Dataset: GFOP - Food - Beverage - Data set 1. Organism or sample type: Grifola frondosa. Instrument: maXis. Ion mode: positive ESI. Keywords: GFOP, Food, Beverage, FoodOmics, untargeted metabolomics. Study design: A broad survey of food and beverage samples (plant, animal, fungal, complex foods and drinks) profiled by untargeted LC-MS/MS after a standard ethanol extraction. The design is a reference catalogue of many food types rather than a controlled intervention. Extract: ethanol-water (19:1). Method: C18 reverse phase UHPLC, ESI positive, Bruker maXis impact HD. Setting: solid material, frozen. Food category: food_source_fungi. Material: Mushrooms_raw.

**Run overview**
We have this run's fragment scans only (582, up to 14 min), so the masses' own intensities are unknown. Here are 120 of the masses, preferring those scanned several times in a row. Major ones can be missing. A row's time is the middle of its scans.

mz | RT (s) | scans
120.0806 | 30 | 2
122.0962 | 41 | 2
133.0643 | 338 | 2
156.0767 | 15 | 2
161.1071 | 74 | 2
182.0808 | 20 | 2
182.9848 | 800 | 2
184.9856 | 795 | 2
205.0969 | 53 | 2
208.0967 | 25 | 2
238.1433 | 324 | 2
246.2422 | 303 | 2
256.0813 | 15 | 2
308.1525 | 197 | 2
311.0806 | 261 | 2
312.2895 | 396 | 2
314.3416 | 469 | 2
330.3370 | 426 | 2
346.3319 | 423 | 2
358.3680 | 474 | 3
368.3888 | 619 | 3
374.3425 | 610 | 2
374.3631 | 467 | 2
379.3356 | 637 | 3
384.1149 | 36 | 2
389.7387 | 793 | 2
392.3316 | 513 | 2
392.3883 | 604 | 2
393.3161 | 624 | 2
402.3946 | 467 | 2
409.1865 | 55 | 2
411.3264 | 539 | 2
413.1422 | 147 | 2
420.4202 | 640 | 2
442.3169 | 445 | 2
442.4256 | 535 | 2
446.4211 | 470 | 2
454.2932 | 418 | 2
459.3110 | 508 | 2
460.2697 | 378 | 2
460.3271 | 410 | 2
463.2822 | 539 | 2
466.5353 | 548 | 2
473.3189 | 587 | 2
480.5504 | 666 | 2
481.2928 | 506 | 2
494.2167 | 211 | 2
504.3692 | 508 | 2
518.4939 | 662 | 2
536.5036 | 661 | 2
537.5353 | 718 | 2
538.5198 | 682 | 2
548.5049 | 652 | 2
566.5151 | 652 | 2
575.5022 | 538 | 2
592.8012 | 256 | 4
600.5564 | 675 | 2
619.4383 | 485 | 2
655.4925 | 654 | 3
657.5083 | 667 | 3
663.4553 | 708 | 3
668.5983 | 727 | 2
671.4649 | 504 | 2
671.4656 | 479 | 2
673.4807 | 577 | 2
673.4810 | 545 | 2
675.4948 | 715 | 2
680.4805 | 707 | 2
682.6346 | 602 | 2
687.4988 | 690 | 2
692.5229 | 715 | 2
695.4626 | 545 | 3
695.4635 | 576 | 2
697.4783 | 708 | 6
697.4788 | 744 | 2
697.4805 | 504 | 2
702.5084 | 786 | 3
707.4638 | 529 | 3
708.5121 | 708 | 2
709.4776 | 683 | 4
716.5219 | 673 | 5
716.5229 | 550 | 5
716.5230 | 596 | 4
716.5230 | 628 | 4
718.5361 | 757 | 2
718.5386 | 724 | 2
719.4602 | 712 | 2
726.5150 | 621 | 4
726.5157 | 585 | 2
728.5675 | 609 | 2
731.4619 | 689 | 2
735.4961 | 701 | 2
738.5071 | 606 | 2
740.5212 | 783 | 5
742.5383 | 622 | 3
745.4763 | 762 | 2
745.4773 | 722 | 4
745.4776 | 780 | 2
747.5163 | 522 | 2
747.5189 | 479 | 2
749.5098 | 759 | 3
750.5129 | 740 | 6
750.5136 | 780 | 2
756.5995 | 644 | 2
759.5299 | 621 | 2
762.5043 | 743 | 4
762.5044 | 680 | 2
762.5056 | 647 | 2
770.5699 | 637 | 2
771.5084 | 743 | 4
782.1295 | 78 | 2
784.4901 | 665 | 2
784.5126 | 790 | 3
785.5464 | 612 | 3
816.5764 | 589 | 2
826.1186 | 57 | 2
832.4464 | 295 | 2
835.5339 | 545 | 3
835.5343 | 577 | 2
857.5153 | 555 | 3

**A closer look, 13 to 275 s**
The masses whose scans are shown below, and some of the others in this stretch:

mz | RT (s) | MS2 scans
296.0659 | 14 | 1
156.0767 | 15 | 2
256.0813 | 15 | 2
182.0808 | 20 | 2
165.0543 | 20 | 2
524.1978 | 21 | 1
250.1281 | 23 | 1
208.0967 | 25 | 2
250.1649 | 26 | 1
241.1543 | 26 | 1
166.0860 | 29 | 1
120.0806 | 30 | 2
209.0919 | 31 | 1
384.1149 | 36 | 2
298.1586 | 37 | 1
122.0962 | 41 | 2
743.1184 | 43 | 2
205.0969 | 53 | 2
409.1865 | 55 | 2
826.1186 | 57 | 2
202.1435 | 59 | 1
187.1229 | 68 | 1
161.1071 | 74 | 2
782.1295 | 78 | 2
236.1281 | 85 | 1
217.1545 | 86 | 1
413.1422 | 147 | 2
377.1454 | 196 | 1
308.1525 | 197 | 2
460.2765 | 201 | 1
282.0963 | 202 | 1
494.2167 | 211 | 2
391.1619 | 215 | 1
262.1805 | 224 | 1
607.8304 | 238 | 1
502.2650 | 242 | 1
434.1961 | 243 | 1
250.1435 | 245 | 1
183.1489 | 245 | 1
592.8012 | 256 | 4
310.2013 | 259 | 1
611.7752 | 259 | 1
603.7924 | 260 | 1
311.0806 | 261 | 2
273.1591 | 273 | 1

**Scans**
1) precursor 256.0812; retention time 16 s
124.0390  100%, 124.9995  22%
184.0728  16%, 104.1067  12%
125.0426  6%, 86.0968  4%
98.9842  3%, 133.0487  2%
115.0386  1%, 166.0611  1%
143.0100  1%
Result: Likely ribosylnicotinic acid, O=C([O-])c1ccc[n+](C2OC(CO)C(O)C2O)c1 (C11H13NO6, [M+H]+). (p = 0.71).
Ranked candidates for C11H13NO6 [M+H]+:
- ribosylnicotinic acid, O=C([O-])c1ccc[n+](C2OC(CO)C(O)C2O)c1, p=71%
- O=C([O-])c1ccc[n+](C2OCC(O)C(O)C2O)c1, p=5%
- none of these, p=24%
Assigned peaks:
- m/z 124.0390 C6H6NO2+ (*[n+]1cccc(C(=O)[O-])c1)

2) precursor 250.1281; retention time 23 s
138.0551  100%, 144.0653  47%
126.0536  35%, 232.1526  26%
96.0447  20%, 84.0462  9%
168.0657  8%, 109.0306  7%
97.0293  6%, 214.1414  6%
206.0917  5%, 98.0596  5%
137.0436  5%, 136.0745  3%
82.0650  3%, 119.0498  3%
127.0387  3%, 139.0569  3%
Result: [M+H]+ of C10H19NO6; best candidate, uncertain: CCOC1OC(CO)C(O)C(O)C1NC(C)=O. (p = 0.62). Class: Organooxygen compounds.
Ranked candidates for C10H19NO6 [M+H]+:
- CCOC1OC(CO)C(O)C(O)C1NC(C)=O, p=62%
- none of these, p=38%
Assigned peaks:
- m/z 96.0447 C5H6NO+
- m/z 97.0293 C5H5O2+
- m/z 98.0596 C5H8NO+
- m/z 137.0436 C4H9O5+
- m/z 138.0551 C7H8NO2+
- m/z 144.0653 C6H10NO3+
- m/z 168.0657 C8H10NO3+

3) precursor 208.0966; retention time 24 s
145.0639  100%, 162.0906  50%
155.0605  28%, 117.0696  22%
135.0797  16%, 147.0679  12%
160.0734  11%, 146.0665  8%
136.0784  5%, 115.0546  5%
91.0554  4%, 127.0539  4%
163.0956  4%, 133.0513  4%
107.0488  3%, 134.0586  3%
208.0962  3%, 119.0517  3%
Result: Ion C11H14NO3+, likely [M+H]+ of C11H13NO3; structure open. (p = 0.97).
Assigned peaks:
- m/z 115.0546 C9H7+
- m/z 117.0696 C9H9+
- m/z 127.0539 C10H7+
- m/z 135.0797 C9H11O+
- m/z 145.0639 C10H9O+
- m/z 162.0906 C10H12NO+
- m/z 208.0962 C11H14NO3+ (precursor)

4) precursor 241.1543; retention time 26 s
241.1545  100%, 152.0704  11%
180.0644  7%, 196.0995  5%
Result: Ion C12H21N2O3+, likely [M+H]+ of C12H20N2O3; structure open.

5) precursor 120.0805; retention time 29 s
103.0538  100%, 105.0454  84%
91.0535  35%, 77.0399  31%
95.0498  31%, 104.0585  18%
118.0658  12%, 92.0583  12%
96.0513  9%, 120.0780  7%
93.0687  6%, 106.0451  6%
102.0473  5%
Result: Ion formula C8H10N+; adduct and structure open. This scan alone may not settle the call.

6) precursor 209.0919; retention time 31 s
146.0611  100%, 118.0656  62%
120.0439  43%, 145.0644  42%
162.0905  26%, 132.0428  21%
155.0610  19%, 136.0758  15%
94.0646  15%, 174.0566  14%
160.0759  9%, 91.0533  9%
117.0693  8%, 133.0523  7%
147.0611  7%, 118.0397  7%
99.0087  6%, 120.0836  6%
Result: C10H12N2O3, [M+H]+: Kynurenine or an isomer (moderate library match). Nc1ccccc1C(=O)CC(N)C(=O)O. Belongs to Organic oxygen compounds / Organooxygen compounds.
Assigned peaks:
- m/z 91.0533 C7H7+
- m/z 94.0646 C6H8N+
- m/z 118.0656 C8H8N+
- m/z 120.0439 C7H6NO+
- m/z 136.0758 C8H10NO+

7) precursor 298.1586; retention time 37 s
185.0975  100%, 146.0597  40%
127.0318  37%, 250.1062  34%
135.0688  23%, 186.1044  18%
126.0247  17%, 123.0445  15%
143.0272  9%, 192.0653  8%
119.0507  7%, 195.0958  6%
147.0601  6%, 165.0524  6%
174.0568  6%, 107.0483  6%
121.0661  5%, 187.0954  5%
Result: Fragments with one fitting formula: 123.0445 C7H7O2+. Tentative formulas, best first: C14H24N3O2S+ 0.26. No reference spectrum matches.

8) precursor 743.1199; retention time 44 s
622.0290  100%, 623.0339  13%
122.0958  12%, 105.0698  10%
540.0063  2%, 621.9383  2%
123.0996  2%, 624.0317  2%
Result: Fragments with one fitting formula: 122.0958 C8H12N+, 105.0698 C8H9+. No confident formula. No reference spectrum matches.

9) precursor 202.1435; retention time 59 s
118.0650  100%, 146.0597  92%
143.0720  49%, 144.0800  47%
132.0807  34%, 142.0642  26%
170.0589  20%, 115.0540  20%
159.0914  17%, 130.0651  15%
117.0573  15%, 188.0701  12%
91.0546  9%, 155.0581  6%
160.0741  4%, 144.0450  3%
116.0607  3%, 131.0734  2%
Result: No confident formula. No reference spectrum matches.

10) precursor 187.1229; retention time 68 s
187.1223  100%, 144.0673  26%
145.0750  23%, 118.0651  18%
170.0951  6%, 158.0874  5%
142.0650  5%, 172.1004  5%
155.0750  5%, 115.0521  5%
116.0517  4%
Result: Ion C12H15N2+, likely [M+H]+ of C12H14N2; structure open. (p = 0.80).
Assigned peaks:
- m/z 118.0651 C8H8N+
- m/z 142.0650 C10H8N+
- m/z 144.0673 C9H8N2+•
- m/z 145.0750 C9H9N2+
- m/z 172.1004 C11H12N2+•
- m/z 187.1223 C12H15N2+ (precursor)

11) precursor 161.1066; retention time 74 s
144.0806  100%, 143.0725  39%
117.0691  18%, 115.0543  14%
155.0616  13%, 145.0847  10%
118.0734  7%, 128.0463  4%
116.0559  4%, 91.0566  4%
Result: Likely Tryptamine, NCCc1c[nH]c2ccccc12 (C10H12N2, [M+H]+). (p = 0.83). Class: Indoles and derivatives.
Ranked candidates for C10H12N2 [M+H]+:
- Tryptamine, NCCc1c[nH]c2ccccc12, p=83%
- none of these, p=17%
Assigned peaks:
- m/z 115.0543 C9H7+
- m/z 117.0691 C9H9+
- m/z 143.0725 C10H9N+•
- m/z 144.0806 C10H10N+

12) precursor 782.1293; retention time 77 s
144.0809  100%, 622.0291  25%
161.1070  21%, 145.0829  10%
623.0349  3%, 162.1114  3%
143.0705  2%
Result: Fragments with one fitting formula: 161.1070 C10H13N2+, 144.0809 C10H10N+. No confident formula. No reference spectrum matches.

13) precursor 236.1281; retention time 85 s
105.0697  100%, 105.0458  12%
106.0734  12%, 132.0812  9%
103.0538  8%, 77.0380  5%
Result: Best ion formula, uncertain: C13H18NO3+. (p = 0.74).
Assigned peaks:
- m/z 77.0380 C6H5+
- m/z 103.0538 C8H7+
- m/z 105.0697 C8H9+
- m/z 132.0812 C9H10N+

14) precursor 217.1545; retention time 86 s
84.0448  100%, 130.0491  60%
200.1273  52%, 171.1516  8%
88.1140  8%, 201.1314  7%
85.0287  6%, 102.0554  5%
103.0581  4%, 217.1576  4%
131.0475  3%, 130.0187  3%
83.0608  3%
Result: Ion C10H21N2O3+, likely [M+H]+ of C10H20N2O3; structure open. (p = 0.92). Class: Carboxylic acids and derivatives.
Ranked candidates for C10H20N2O3 [M+H]+:
- 2-amino-5-oxo-5-(pentylamino)pentanoic acid, CCCCCNC(=O)CCC(N)C(=O)O, p=17%
- CC(C)CCNC(=O)CCC(N)C(=O)O (in silico), p=8%
- 2-amino-5-(2-methylbutylamino)-5-oxopentanoic acid, CCC(C)CNC(=O)CCC(N)C(=O)O (in silico), p=5%
- none of these, p=70%
Assigned peaks:
- m/z 84.0448 C4H6NO+
- m/z 85.0287 C4H5O2+
- m/z 102.0554 C4H8NO2+
- m/z 130.0491 C5H8NO3+
- m/z 200.1273 C10H18NO3+

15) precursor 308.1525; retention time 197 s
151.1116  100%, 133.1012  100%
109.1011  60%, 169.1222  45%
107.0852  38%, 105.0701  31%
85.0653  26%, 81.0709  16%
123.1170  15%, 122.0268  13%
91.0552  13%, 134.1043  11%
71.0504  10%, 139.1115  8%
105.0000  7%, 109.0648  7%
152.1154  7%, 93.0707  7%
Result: Ion C13H26NO5S+, likely [M+H]+ of C13H25NO5S; structure open. (p = 0.91). Class: Carboxylic acids and derivatives.
Ranked candidates for C13H25NO5S [M+H]+:
- NC(CSC(CCCCCCCO)CC(=O)O)C(=O)O (in silico), p=10%
- none of these, p=90%
Assigned peaks:
- m/z 81.0709 C6H9+
- m/z 85.0653 C5H9O+
- m/z 91.0552 C7H7+
- m/z 93.0707 C7H9+
- m/z 105.0000 C3H5O2S+
- m/z 105.0701 C8H9+
- m/z 107.0852 C8H11+
- m/z 109.0648 C7H9O+
- m/z 109.1011 C8H13+
- m/z 122.0268 C3H8NO2S+
- m/z 123.1170 C9H15+
- m/z 133.1012 C10H13+
- m/z 139.1115 C9H15O+
- m/z 151.1116 C10H15O+
- m/z 169.1222 C10H17O2+

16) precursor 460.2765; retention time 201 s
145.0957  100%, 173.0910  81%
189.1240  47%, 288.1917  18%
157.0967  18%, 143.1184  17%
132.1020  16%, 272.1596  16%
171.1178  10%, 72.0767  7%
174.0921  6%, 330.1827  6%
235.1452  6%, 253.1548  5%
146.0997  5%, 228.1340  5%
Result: Best ion formula, uncertain: C20H38N5O7+. (p = 0.55).
Assigned peaks:
- m/z 132.1020 C6H14NO2+
- m/z 143.1184 C7H15N2O+
- m/z 157.0967 C7H13N2O2+
- m/z 171.1178 C13H15+
- m/z 189.1240 C8H17N2O3+
- m/z 228.1340 C10H18N3O3+
- m/z 235.1452 C13H19N2O2+
- m/z 253.1548 C13H21N2O3+
- m/z 272.1596 C12H22N3O4+
- m/z 288.1917 C13H26N3O4+
- m/z 330.1827 C18H24N3O3+

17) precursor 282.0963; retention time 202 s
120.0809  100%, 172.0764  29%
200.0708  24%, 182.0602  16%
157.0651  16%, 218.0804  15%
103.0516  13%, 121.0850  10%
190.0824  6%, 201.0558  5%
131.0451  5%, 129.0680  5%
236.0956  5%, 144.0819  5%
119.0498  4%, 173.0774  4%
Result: Ion C13H16NO6+, likely [M+H]+ of C13H15NO6; structure open. (p = 1.00). Class: Carboxylic acids and derivatives.
Ranked candidates for C13H15NO6 [M+H]+:
- O=C(O)CC(O)C(=O)NC(Cc1ccccc1)C(=O)O (in silico), p=13%
- O=C(CC(O)C(=O)O)NC(Cc1ccccc1)C(=O)O (in silico), p=7%
- none of these, p=80%
Assigned peaks:
- m/z 119.0498 C8H7O+
- m/z 120.0809 C8H10N+
- m/z 157.0651 C11H9O+
- m/z 172.0764 C11H10NO+
- m/z 182.0602 C12H8NO+
- m/z 200.0708 C12H10NO2+
- m/z 201.0558 C12H9O3+
- m/z 218.0804 C12H12NO3+

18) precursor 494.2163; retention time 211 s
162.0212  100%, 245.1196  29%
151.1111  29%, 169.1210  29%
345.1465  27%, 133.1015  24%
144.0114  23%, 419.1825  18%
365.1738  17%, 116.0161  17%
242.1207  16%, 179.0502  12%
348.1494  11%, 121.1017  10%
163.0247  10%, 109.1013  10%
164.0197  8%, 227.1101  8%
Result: Ion C20H36N3O9S+, likely [M+H]+ of C20H35N3O9S; structure open. (p = 0.89). Class: Carboxylic acids and derivatives.
Ranked candidates for C20H35N3O9S [M+H]+:
- NC(CCC(=O)NC(CSC(CCCCCCCO)CC(=O)O)C(=O)NCC(=O)O)C(=O)O (in silico), p=18%
- none of these, p=82%
Assigned peaks:
- m/z 109.1013 C8H13+
- m/z 116.0161 C4H6NOS+
- m/z 121.1017 C9H13+
- m/z 133.1015 C10H13+
- m/z 144.0114 C5H6NO2S+
- m/z 151.1111 C10H15O+
- m/z 164.0197 C4H6NO6+
- m/z 179.0502 C13H7O+
- m/z 227.1101 C12H19O2S+
- m/z 242.1207 C12H20NO2S+
- m/z 245.1196 C12H21O3S+
- m/z 365.1738 C15H29N2O6S+
- m/z 419.1825 C18H31N2O7S+

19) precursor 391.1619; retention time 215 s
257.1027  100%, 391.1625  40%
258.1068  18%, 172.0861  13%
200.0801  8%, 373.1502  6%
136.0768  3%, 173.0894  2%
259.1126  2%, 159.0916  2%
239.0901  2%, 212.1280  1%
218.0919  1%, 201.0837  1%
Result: Ion C18H23N4O6+, likely [M+H]+ of C18H22N4O6; structure open. (p = 0.83). Class: Pteridines and derivatives.
Assigned peaks:
- m/z 172.0861 C10H10N3+
- m/z 373.1502 C18H21N4O5+
- m/z 391.1625 C18H23N4O6+ (precursor)

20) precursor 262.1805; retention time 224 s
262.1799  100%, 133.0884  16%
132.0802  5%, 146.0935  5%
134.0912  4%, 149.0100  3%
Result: Ion C16H24NO2+, likely [M+H]+ of C16H23NO2; structure open. (p = 0.89).
Ranked candidates for C16H23NO2 [M+H]+:
- ethyl 2-(2,3-dihydro-1H-inden-5-ylamino)pentanoate, CCCC(Nc1ccc2c(c1)CCC2)C(=O)OCC, p=16%
- methyl 2-(2,3-dihydro-1H-inden-5-ylamino)hexanoate, CCCCC(Nc1ccc2c(c1)CCC2)C(=O)OC, p=5%
- ethyl 2-(3,4-dihydro-2H-quinolin-1-yl)pentanoate, CCCC(C(=O)OCC)N1CCCc2ccccc21, p=3%
- none of these, p=76%
Assigned peaks:
- m/z 132.0802 C9H10N+
- m/z 262.1799 C16H24NO2+ (precursor)

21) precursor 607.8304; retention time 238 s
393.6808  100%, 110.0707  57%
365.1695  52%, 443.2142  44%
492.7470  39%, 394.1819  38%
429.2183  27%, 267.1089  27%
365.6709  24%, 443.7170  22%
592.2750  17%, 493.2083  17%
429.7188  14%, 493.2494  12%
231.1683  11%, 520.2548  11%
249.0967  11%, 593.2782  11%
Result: Fragments with one fitting formula: 110.0707 C5H8N3+. No confident formula. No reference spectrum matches.

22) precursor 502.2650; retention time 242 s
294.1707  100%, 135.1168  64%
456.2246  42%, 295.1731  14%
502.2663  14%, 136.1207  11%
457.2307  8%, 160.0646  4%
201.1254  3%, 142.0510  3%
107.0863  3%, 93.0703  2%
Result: Losses from the precursor: C2H6O to 456.2246. Fragments with one fitting formula: 135.1168 C10H15+. No confident formula. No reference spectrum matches.

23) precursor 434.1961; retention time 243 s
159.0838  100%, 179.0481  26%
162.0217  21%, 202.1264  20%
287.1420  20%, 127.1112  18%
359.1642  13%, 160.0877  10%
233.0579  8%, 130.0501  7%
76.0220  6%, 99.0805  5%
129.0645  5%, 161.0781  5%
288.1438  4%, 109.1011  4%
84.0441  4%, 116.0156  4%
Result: Ion C18H32N3O7S+, likely [M+H]+ of C18H31N3O7S; structure open. (p = 0.97). Class: Carboxylic acids and derivatives.
Ranked candidates for C18H31N3O7S [M+H]+:
- CCCCCC(=O)CCSCC(NC(=O)CCC(N)C(=O)O)C(=O)NCC(=O)O (in silico), p=21%
- none of these, p=79%
Assigned peaks:
- m/z 76.0220 C2H6NS+
- m/z 84.0441 C4H6NO+
- m/z 99.0805 C6H11O+
- m/z 109.1011 C8H13+
- m/z 127.1112 C8H15O+
- m/z 130.0501 C5H8NO3+
- m/z 159.0838 C8H15OS+
- m/z 162.0217 C5H8NO3S+
- m/z 202.1264 C10H20NOS+
- m/z 233.0579 C8H13N2O4S+
- m/z 287.1420 C13H23N2O3S+
- m/z 359.1642 C16H27N2O5S+

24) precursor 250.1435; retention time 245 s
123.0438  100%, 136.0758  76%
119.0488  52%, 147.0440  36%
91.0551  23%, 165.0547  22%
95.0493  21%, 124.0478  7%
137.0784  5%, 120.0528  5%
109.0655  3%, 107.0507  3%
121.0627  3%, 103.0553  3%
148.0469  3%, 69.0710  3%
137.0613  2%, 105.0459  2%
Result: Ion formula C14H20NO3+; adduct and structure open. (p = 0.98). Class: Carboxylic acids and derivatives.
Assigned peaks:
- m/z 91.0551 C7H7+
- m/z 95.0493 C6H7O+
- m/z 119.0488 C8H7O+
- m/z 123.0438 C7H7O2+
- m/z 136.0758 C8H10NO+
- m/z 147.0440 C9H7O2+
- m/z 165.0547 C9H9O3+

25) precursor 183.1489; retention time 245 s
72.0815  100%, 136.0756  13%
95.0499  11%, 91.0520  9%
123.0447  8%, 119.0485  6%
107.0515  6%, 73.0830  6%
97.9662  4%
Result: Best ion formula, uncertain: C10H19N2O+. (p = 0.88).
Assigned peaks:
- m/z 72.0815 C4H10N+
- m/z 95.0499 C6H7O+

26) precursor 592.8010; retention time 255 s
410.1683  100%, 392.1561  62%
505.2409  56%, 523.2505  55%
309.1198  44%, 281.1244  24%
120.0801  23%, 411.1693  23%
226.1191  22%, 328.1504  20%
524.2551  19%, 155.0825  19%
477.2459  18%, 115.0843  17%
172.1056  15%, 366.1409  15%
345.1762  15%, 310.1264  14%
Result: Fragments with one fitting formula: 120.0801 C8H10N+. No confident formula. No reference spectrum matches.

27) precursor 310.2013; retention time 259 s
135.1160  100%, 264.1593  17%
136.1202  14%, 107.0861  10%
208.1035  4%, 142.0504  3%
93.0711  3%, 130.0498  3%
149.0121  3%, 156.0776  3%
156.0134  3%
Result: Best ion formula, uncertain: C17H28NO4+. (p = 0.84).
Assigned peaks:
- m/z 107.0861 C8H11+
- m/z 135.1160 C10H15+
- m/z 264.1593 C15H22NO3+

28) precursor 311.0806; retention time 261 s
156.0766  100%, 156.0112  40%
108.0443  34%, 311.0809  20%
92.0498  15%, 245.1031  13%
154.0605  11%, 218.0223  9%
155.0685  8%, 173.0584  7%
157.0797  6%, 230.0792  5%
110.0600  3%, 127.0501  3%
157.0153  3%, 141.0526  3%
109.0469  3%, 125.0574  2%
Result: Likely Sulfadimethoxine, COc1cc(NS(=O)(=O)c2ccc(N)cc2)nc(OC)n1 (C12H14N4O4S, [M+H]+). (p = 0.79). Class: Benzene and substituted derivatives.
Ranked candidates for C12H14N4O4S [M+H]+:
- Sulfadimethoxine, COc1cc(NS(=O)(=O)c2ccc(N)cc2)nc(OC)n1, p=79%
- sulphamoprine, COc1cc(OC)nc(NS(=O)(=O)c2ccc(N)cc2)n1, p=9%
- Sulfadoxine, COc1ncnc(NS(=O)(=O)c2ccc(N)cc2)c1OC, p=5%
- none of these, p=7%
Assigned peaks:
- m/z 92.0498 C6H6N+ (*c1ccc(N)cc1)
- m/z 108.0443 C6H6NO+
- m/z 154.0605 C6H8N3O2+ (*Nc1cc(OC)nc(OC)n1)
- m/z 156.0112 C6H6NO2S+ (*S(=O)(=O)c1ccc(N)cc1)
- m/z 156.0766 C6H10N3O2+ (*Nc1cc(OC)nc(OC)n1)
- m/z 218.0223 C6H8N3O4S+ (*S(=O)(=O)Nc1cc(OC)nc(OC)n1)
- m/z 245.1031 C12H13N4O2+
- m/z 311.0809 C12H15N4O4S+ (precursor)

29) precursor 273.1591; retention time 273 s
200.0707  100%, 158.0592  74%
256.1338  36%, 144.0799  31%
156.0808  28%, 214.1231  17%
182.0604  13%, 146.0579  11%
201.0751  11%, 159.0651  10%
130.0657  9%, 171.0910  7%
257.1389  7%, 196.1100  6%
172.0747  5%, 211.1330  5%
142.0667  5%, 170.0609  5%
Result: Ion C16H21N2O2+, likely [M+H]+ of C16H20N2O2; structure open. (p = 0.97). Class: Indoles and derivatives.
Ranked candidates for C16H20N2O2 [M+H]+:
- 7-(3-methylbut-2-enyl)-tryptophan, CC(C)=CCc1cccc2c(CC(N)C(=O)O)c[nH]c12, p=15%
- CC(C)=CCc1cccc2[nH]cc(CC(N)C(=O)O)c12, p=15%
- none of these, p=70%
Assigned peaks:
- m/z 130.0657 C9H8N+
- m/z 144.0799 C10H10N+
- m/z 156.0808 C11H10N+
- m/z 158.0592 C10H8NO+
- m/z 170.0609 C11H8NO+
- m/z 171.0910 C11H11N2+
- m/z 172.0747 C11H10NO+
- m/z 200.0707 C12H10NO2+
- m/z 214.1231 C14H16NO+
- m/z 256.1338 C16H18NO2+

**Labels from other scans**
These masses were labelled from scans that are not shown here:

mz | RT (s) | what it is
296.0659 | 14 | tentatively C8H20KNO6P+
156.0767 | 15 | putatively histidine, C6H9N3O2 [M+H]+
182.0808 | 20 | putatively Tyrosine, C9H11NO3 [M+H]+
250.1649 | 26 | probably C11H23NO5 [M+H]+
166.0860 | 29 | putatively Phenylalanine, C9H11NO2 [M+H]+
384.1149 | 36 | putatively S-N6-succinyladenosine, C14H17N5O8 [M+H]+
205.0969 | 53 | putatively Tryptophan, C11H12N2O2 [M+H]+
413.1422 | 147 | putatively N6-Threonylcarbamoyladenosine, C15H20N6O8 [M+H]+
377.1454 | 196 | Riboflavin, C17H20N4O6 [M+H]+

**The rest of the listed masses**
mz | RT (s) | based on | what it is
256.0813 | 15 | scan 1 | likely ribosylnicotinic acid, C11H13NO6 [M+H]+
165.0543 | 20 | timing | probably [M+H-NH3]+ of the molecule that gives 182.0808 (putatively Tyrosine)
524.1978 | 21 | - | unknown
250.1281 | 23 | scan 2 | tentatively CCOC1OC(CO)C(O)C(O)C1NC(C)=O, C10H19NO6 [M+H]+
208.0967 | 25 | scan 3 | probably C11H13NO3 [M+H]+
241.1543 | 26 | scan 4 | probably C12H20N2O3 [M+H]+
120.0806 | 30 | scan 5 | probably C8H10N+
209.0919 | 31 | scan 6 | tentatively Kynurenine or an isomer, C10H12N2O3 [M+H]+
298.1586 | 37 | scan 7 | unknown
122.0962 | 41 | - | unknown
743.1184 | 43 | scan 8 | unknown
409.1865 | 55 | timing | probably [2M+H]+ of the molecule that gives 205.0969 (putatively Tryptophan)
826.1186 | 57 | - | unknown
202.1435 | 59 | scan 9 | unknown
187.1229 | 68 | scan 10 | probably C12H14N2 [M+H]+
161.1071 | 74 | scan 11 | likely Tryptamine, C10H12N2 [M+H]+
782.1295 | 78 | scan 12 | unknown
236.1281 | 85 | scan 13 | tentatively C13H18NO3+
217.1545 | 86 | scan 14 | probably C10H20N2O3 [M+H]+
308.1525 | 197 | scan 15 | probably C13H25NO5S [M+H]+
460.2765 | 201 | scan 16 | tentatively C20H38N5O7+
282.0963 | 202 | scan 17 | probably C13H15NO6 [M+H]+
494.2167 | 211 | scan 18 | probably C20H35N3O9S [M+H]+
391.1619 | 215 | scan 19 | probably C18H22N4O6 [M+H]+
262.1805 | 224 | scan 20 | probably C16H23NO2 [M+H]+
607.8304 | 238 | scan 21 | unknown
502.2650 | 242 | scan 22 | unknown
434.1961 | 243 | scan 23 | probably C18H31N3O7S [M+H]+
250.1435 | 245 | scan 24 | C14H20NO3+
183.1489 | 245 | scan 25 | tentatively C10H19N2O+
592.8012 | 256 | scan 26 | unknown
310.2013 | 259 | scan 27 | tentatively C17H28NO4+
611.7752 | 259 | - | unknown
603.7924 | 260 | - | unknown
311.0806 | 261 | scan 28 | likely Sulfadimethoxine, C12H14N4O4S [M+H]+, often an added standard
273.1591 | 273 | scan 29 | probably C16H20N2O2 [M+H]+

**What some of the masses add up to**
- At 20 s, 2 masses probably come from one molecule, putatively Tyrosine (C9H11NO3): 182.0808 [M+H]+ and 165.0543 [M+H-NH3]+.
- At 53 s, 2 masses probably come from one molecule, putatively Tryptophan (C11H12N2O2): 205.0969 [M+H]+ and 409.1865 [2M+H]+.